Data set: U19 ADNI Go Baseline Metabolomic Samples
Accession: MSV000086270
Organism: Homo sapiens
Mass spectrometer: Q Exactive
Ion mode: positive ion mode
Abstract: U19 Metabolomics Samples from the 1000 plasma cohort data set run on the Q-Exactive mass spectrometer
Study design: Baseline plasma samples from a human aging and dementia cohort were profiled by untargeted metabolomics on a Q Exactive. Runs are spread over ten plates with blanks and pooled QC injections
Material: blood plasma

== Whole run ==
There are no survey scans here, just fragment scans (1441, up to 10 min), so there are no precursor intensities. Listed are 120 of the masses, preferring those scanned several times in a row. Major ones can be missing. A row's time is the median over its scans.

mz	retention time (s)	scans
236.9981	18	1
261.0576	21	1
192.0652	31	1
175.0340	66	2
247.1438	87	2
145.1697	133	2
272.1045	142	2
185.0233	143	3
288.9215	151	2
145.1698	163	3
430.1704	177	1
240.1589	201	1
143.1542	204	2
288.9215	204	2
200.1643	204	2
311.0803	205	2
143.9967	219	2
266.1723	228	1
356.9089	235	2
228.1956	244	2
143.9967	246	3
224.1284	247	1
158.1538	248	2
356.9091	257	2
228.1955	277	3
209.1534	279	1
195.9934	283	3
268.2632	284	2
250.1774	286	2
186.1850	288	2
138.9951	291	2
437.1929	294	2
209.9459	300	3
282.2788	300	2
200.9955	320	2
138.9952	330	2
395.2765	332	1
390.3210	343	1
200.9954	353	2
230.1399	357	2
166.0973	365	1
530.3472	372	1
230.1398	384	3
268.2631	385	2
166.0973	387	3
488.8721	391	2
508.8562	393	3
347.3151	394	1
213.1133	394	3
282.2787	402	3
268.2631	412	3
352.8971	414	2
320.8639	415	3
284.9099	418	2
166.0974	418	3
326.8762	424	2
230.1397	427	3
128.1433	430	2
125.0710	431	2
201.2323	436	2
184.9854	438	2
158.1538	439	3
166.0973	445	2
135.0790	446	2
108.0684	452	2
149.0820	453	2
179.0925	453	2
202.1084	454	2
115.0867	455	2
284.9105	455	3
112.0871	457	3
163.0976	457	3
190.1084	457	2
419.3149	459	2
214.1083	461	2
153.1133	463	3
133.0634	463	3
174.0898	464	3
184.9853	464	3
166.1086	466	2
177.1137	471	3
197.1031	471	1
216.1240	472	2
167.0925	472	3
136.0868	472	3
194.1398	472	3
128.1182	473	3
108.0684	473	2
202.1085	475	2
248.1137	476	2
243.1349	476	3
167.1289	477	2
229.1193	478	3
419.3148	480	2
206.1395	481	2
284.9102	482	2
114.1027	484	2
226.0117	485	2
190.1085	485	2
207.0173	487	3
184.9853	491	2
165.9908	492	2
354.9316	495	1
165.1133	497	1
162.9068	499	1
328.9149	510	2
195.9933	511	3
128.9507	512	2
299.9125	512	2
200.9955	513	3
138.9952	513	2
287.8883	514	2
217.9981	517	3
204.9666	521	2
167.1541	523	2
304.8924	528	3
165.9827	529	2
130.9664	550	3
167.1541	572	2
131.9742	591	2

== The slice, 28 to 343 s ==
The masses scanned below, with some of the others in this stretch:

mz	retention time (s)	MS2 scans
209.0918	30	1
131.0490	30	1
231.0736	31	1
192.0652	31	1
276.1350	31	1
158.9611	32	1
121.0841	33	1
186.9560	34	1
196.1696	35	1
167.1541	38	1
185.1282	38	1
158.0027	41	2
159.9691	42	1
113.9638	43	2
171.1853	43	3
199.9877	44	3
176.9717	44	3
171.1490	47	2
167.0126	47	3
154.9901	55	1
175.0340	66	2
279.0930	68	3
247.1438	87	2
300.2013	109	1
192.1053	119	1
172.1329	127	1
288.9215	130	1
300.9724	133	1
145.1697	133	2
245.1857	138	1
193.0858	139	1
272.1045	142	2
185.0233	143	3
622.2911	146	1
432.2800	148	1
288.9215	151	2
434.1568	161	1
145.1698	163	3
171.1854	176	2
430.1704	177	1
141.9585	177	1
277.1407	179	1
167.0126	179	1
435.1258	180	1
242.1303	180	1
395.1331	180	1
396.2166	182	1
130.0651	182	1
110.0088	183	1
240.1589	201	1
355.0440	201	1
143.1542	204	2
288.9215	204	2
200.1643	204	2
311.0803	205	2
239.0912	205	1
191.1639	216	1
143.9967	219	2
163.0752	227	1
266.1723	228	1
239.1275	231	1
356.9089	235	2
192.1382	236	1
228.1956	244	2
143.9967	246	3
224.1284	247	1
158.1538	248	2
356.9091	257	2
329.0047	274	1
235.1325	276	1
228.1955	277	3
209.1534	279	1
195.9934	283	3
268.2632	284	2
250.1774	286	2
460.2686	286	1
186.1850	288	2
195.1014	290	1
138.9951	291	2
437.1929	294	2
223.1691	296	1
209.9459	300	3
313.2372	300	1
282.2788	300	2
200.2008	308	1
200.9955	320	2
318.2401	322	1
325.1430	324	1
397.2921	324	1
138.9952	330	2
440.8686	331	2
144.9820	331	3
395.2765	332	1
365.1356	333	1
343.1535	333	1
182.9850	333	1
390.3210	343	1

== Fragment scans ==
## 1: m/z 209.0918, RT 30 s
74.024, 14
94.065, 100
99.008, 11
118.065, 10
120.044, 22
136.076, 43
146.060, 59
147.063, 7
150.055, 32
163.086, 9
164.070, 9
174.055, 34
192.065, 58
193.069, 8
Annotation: Putatively Kynurenine (C10H12N2O3, [M+H]+): OC(=O)C(N)CC(=O)c1ccccc1N.
Annotated peaks:
192.065 C10H10NO3+ (NH3 lost)
174.055 C10H8NO2+ (H2O + NH3 lost)
164.070 C9H10NO2+ (CH3NO lost)
163.086 C9H11N2O+ (CH2O2 lost)
150.055 C8H8NO2+ (C2H5NO lost)
146.060 C9H8NO+ (CH5NO2 lost)
136.076 C8H10NO+ (piece *CC(=O)c1ccccc1N)
120.044 C7H6NO+ (piece *C(=O)c1ccccc1N)
118.065 C8H8N+ (C2H5NO3 lost)
99.008 C4H3O3+
94.065 C6H8N+ (piece *c1ccccc1N)
74.024 C2H4NO2+

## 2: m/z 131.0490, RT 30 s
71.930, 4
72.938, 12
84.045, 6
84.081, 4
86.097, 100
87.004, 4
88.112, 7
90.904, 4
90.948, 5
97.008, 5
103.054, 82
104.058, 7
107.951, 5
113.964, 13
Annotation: Precursor loses CO to 103.054. Small ions: 103.054 C8H7+.

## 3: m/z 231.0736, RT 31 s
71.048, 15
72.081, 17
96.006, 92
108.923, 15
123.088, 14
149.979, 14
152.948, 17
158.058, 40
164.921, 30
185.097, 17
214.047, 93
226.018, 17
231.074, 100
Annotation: Comes out with scan 1, and the two masses fit one molecule, C10H12N2O3, as [M+H]+ there and [M+Na]+ here. The ion is then C10H12N2NaO3+.
Annotated peaks:
231.074 C10H12N2NaO3+ (precursor)
214.047 C10H9NNaO3+ (NH3 lost)
158.058 C8H9NNaO+ (C2H3NO2 lost)
96.006 C2H3NNaO2+
72.081 C4H10N+
Ranked candidates for C10H12N2O3 [M+Na]+:
Kynurenine, Nc1ccccc1C(=O)CC(N)C(=O)O: 27%
none of these: 73%

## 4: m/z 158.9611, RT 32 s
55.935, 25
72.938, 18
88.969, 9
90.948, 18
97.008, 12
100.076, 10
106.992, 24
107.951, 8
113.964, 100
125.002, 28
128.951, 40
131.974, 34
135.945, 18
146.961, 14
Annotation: Likely inorganic or metal-containing ion. (p = 0.80)

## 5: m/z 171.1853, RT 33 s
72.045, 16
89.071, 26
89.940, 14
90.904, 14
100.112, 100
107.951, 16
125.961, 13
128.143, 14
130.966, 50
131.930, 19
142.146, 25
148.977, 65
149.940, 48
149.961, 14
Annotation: Likely formula C10H22N2 ([M+H]+, ion C10H23N2+). Much of the strong signal is not assigned to this ion.

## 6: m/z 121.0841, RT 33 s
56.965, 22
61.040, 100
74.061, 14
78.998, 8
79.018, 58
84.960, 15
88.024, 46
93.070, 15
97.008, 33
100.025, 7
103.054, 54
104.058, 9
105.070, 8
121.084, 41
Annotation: Best ion formula, uncertain: C8H10N+. The selected precursor is its M+1 isotope peak.

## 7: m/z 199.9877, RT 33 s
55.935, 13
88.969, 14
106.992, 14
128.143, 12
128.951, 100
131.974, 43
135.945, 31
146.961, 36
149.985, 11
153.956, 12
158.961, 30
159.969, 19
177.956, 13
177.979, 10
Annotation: Likely inorganic or metal-containing ion. (p = 0.80)

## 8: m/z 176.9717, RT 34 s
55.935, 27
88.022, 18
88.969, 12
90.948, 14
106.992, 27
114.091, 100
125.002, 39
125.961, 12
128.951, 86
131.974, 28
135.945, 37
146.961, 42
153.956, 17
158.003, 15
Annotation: Likely inorganic or metal-containing ion. (p = 0.80)

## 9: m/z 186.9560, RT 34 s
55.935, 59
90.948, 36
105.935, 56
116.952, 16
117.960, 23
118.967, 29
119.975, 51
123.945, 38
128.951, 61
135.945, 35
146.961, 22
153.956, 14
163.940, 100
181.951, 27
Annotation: Likely inorganic or metal-containing ion. (p = 0.80)

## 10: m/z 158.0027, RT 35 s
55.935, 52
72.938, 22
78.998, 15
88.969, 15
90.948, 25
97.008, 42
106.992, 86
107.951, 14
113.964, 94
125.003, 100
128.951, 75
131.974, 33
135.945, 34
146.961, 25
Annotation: Likely inorganic or metal-containing ion. A better scan would help confirm this. (p = 0.78)

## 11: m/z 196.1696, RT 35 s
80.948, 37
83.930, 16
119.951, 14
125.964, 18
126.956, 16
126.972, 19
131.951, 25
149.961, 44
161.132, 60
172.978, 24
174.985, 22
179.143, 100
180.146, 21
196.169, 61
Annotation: Ion formula C12H22NO+; adduct and structure open. Much of the strong signal is not assigned to this ion.

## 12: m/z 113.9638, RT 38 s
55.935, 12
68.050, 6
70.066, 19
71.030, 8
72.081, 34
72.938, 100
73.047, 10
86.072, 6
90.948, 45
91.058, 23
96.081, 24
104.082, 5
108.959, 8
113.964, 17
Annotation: Probably not a sample metabolite as such: iron adduct ion, FeC2H4NO+. (p = 0.97)

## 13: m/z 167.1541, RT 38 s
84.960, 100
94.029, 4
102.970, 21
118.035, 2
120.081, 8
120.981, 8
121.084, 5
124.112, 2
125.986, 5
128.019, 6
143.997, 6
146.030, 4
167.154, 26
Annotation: Best ion formula, uncertain: C10H19N2+. The call may need more than this one scan. Much of the strong signal is not assigned to this ion.

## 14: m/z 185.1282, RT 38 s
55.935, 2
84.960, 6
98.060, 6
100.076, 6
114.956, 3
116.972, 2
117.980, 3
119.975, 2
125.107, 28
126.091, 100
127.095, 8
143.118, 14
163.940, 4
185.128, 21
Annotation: Tentatively N-[3-(2-oxopyrrolidin-1-yl)propyl]acetamide, CC(=O)NCCCN1CCCC1=O (C9H16N2O2, [M+H]+). (p = 0.51).
Annotated peaks:
185.128 C9H17N2O2+ (precursor)
143.118 C7H15N2O+ (C2H2O lost)
126.091 C7H12NO+ (C2H5NO lost)
125.107 C7H13N2+ (C2H4O2 lost)
100.076 C5H10NO+ (C4H7NO lost)
98.060 C5H8NO+ (C4H9NO lost)
Ranked candidates for C9H16N2O2 [M+H]+:
N-[3-(2-oxopyrrolidin-1-yl)propyl]acetamide, CC(=O)NCCCN1CCCC1=O: 51%
none of these: 49%

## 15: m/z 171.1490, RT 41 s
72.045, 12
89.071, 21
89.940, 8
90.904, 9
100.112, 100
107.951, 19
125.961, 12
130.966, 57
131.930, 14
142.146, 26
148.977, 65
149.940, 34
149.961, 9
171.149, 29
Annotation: Likely formula C9H18N2O ([M+H]+, ion C9H19N2O+). Much of the strong signal is not assigned to this ion.

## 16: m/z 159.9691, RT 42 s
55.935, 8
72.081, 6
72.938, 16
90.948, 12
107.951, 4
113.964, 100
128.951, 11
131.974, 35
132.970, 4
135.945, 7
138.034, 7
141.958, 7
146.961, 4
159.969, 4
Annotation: Likely inorganic or metal-containing ion. (p = 0.80)

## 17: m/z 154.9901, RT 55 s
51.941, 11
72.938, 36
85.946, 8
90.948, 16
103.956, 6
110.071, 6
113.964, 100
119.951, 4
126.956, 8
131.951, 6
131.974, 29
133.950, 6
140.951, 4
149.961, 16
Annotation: Likely inorganic or metal-containing ion. (p = 0.80)

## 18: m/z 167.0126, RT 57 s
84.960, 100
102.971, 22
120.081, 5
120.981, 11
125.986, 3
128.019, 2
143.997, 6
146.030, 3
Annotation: Likely inorganic or metal-containing ion. (p = 0.80)

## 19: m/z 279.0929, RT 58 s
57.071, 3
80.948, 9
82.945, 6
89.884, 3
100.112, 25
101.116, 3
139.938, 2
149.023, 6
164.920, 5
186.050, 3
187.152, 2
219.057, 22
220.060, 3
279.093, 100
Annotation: Ion formula C18H16OP+; adduct and structure open. A better scan would help confirm this.

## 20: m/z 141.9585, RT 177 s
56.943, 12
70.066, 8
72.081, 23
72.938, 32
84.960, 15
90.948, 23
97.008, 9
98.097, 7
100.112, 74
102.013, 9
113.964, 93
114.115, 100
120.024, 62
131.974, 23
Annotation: Likely inorganic or metal-containing ion. (p = 0.80)

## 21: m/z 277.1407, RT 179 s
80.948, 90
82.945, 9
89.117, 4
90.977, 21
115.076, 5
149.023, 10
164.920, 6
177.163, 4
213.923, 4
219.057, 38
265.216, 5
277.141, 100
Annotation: Ion formula C14H22NaO4+; adduct and structure open. This ion alone may not settle the call. Much of the strong signal is not assigned to this ion.

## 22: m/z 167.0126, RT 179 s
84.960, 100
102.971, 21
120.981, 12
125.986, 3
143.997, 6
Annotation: Likely inorganic or metal-containing ion. (p = 0.80)

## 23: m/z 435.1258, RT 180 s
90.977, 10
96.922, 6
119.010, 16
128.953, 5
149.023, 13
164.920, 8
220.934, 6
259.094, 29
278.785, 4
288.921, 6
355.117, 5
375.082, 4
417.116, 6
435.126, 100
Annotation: Likely formula C19H24O10 ([M+Na]+, ion C19H24NaO10+). (p = 0.74).
Annotated peaks:
435.126 C19H24NaO10+ (precursor)
417.116 C19H22NaO9+ (H2O lost)
259.094 C13H16NaO4+
149.023 C8H5O3+
119.010 C5H4NaO2+

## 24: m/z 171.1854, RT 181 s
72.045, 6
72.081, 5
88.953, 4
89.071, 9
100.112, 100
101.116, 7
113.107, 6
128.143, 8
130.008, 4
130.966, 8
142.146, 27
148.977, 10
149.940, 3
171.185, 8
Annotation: Likely formula C10H22N2 ([M+H]+, ion C10H23N2+). (p = 0.89).
Annotated peaks:
171.185 C10H23N2+ (precursor)
128.143 C8H18N+ (C2H5N lost)
113.107 C6H13N2+ (C4H10 lost)
100.112 C6H14N+ (C4H9N lost)
72.081 C4H10N+ (C6H13N lost)
Ranked candidates for C10H22N2 [M+H]+:
N,N,N',N'-tetraethylethene-1,2-diamine, CCN(C=CN(CC)CC)CC: 17%
none of these: 83%

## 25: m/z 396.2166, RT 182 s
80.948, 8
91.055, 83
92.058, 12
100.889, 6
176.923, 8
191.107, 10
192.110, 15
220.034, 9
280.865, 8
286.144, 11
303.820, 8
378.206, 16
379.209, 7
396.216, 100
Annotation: Likely formula C24H29NO4 ([M+H]+, ion C24H30NO4+). (p = 0.74).
Annotated peaks:
396.216 C24H30NO4+ (precursor)
378.206 C24H28NO3+ (H2O lost)
286.144 C17H20NO3+
191.107 C12H15O2+
91.055 C7H7+

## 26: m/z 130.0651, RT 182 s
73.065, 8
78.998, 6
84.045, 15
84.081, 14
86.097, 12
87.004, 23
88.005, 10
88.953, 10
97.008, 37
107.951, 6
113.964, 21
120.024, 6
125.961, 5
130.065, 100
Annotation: Ion formula C9H8N+; adduct and structure open. Possibly formed in the source. Much of the strong signal is not assigned to this ion.

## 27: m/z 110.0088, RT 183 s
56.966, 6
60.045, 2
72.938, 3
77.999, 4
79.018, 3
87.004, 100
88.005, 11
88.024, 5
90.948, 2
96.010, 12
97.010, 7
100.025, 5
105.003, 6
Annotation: Probably not a sample metabolite as such: magnesium adduct ion, MgC3H4NO2+. (p = 0.94)

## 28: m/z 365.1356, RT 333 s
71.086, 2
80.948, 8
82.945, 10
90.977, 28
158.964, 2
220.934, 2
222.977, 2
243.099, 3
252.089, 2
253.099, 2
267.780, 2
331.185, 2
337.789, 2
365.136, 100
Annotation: Ion formula C20H22NaO5+; adduct and structure open. This ion alone may not settle the call.

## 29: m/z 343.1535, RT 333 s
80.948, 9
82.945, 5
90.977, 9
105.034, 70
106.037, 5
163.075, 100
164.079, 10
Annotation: Tentatively Di(propylene glycol) dibenzoate, CC(COCC(C)OC(=O)c1ccccc1)OC(=O)c1ccccc1 (C20H22O5, [M+H]+). (p = 0.60).
Annotated peaks:
163.075 C10H11O2+
105.034 C7H5O+
Ranked candidates for C20H22O5 [M+H]+:
Di(propylene glycol) dibenzoate, CC(COCC(C)OC(=O)c1ccccc1)OC(=O)c1ccccc1: 60%
2-(2-benzoyloxypropoxy)propyl benzoate, CC(COC(=O)c1ccccc1)OCC(C)OC(=O)c1ccccc1: 11%
3-(3-benzoyloxypropoxy)propyl benzoate, O=C(OCCCOCCCOC(=O)c1ccccc1)c1ccccc1: 10%
2-(1-benzoyloxypropan-2-yloxy)propyl benzoate, CC(COC(=O)c1ccccc1)OC(C)COC(=O)c1ccccc1: 9%
none of these: 10%

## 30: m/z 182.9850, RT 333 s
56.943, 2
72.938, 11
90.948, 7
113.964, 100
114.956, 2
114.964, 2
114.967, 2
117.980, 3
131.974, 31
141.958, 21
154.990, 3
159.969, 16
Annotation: Likely inorganic or metal-containing ion. (p = 0.80)

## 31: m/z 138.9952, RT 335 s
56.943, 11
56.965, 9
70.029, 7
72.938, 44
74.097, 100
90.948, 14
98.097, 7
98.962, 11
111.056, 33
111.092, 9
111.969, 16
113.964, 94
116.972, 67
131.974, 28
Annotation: Likely inorganic or metal-containing ion. (p = 0.80)

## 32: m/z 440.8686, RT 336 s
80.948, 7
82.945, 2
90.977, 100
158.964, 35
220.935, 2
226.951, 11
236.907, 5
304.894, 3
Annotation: Likely inorganic or metal-containing ion. (p = 0.80)

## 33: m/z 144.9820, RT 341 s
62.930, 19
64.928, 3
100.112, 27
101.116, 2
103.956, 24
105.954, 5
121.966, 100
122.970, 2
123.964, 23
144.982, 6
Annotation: Likely inorganic or metal-containing ion. (p = 0.80)

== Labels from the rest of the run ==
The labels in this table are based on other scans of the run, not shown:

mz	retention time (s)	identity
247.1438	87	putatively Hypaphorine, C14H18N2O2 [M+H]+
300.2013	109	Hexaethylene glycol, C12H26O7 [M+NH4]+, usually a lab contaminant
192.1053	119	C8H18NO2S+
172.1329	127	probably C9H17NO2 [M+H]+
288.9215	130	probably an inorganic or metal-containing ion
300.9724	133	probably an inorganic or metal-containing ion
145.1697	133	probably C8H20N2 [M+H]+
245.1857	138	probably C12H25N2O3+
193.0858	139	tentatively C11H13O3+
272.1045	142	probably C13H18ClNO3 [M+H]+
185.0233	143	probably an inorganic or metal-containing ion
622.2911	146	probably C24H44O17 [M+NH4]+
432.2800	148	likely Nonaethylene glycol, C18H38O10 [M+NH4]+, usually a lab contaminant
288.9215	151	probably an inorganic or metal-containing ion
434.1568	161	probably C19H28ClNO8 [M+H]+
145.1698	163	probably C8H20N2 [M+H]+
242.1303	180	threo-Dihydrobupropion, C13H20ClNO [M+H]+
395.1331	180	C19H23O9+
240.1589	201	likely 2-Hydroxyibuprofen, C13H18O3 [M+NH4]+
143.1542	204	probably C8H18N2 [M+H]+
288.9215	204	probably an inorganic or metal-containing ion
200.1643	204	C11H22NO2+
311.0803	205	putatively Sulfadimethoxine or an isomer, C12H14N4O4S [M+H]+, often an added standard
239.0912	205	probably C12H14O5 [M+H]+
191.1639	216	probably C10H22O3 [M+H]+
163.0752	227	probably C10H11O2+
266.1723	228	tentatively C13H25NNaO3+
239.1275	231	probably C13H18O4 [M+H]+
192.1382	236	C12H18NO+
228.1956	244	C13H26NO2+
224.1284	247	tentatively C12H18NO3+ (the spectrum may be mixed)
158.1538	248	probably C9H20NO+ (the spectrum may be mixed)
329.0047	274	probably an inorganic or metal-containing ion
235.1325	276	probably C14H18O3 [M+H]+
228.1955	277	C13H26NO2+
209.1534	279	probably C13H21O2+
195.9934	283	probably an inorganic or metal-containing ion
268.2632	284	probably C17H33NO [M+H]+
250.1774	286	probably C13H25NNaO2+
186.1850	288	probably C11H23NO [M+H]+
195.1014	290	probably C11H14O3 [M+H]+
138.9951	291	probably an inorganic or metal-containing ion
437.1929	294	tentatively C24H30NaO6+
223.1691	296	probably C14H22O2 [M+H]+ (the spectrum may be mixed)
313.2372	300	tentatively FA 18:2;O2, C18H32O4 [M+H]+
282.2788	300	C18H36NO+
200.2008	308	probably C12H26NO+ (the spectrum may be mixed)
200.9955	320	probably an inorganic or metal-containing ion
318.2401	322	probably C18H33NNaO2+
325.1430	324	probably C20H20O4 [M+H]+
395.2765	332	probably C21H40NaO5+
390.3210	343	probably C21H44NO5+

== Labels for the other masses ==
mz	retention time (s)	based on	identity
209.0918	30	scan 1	putatively Kynurenine, C10H12N2O3 [M+H]+
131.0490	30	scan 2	unknown
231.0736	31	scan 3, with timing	probably [M+Na]+ of the molecule that gives 209.0918 (putatively Kynurenine)
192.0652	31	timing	probably [M+H-NH3]+ of the molecule that gives 209.0918 (putatively Kynurenine)
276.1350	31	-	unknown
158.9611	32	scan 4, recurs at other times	probably an inorganic or metal-containing ion (perhaps background, or a peak's tail)
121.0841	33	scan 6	perhaps an isotope peak of C8H10N+
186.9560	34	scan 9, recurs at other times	probably an inorganic or metal-containing ion (perhaps background, or a peak's tail)
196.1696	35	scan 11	probably C12H22NO+ (the spectrum may be mixed)
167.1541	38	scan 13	tentatively C10H19N2+ (the spectrum may be mixed)
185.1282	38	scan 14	tentatively N-[3-(2-oxopyrrolidin-1-yl)propyl]acetamide, C9H16N2O2 [M+H]+
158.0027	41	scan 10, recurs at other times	probably an inorganic or metal-containing ion (perhaps background, or a peak's tail)
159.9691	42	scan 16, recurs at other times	probably an inorganic or metal-containing ion (perhaps background, or a peak's tail)
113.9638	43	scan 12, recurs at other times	probably an iron adduct ion (perhaps background, or a peak's tail)
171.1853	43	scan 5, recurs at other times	probably C10H22N2 [M+H]+ (the spectrum may be mixed) (perhaps background, or a peak's tail)
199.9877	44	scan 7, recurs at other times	probably an inorganic or metal-containing ion (perhaps background, or a peak's tail)
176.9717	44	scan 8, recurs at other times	probably an inorganic or metal-containing ion (perhaps background, or a peak's tail)
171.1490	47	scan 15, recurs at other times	probably C9H18N2O [M+H]+ (the spectrum may be mixed) (perhaps background, or a peak's tail)
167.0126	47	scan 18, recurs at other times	probably an inorganic or metal-containing ion (perhaps background, or a peak's tail)
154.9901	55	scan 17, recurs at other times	probably an inorganic or metal-containing ion (perhaps background, or a peak's tail)
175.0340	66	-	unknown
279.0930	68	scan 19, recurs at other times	probably C18H16OP+ (perhaps background, or a peak's tail)
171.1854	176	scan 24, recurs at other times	probably C10H22N2 [M+H]+ (perhaps background, or a peak's tail)
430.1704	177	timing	probably [M+NH4]+ of the molecule that gives 435.1258 (C19H24O10)
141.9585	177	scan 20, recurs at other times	probably an inorganic or metal-containing ion (perhaps background, or a peak's tail)
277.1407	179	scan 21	probably C14H22NaO4+ (the spectrum may be mixed)
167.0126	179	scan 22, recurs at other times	probably an inorganic or metal-containing ion (perhaps background, or a peak's tail)
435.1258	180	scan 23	probably C19H24O10 [M+Na]+
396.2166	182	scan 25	probably C24H29NO4 [M+H]+
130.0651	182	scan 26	probably C9H8N+ (the spectrum may be mixed)
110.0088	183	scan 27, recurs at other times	probably a magnesium adduct ion (perhaps background, or a peak's tail)
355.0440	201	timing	probably [M+2Na-H]+ of the molecule that gives 311.0803 (putatively Sulfadimethoxine or an isomer), often an added standard
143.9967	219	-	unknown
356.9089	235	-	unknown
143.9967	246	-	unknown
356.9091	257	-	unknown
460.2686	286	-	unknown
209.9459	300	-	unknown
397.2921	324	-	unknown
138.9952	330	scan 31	probably an inorganic or metal-containing ion
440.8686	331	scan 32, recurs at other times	probably an inorganic or metal-containing ion (perhaps background, or a peak's tail)
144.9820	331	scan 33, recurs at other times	probably an inorganic or metal-containing ion (perhaps background, or a peak's tail)
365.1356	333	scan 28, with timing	probably [M+Na]+ of the molecule that gives 343.1535 (tentatively Di(propylene glycol) dibenzoate), usually a lab contaminant
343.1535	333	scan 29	tentatively Di(propylene glycol) dibenzoate, C20H22O5 [M+H]+, usually a lab contaminant
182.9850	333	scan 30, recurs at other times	probably an inorganic or metal-containing ion (perhaps background, or a peak's tail)

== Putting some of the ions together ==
- At 30 s, 3 masses probably come from one molecule, putatively Kynurenine (C10H12N2O3): 209.0918 [M+H]+, 231.0736 [M+Na]+ and 192.0652 [M+H-NH3]+.
- At 180 s, 2 masses probably come from one molecule, C19H24O10: 435.1258 [M+Na]+ and 430.1704 [M+NH4]+.
- At 205 s, 2 masses probably come from one molecule, putatively Sulfadimethoxine or an isomer (C12H14N4O4S), often an added standard: 311.0803 [M+H]+ and 355.0440 [M+2Na-H]+.
- At 333 s, 2 masses probably come from one molecule, tentatively Di(propylene glycol) dibenzoate (C20H22O5), usually a lab contaminant: 343.1535 [M+H]+ and 365.1356 [M+Na]+.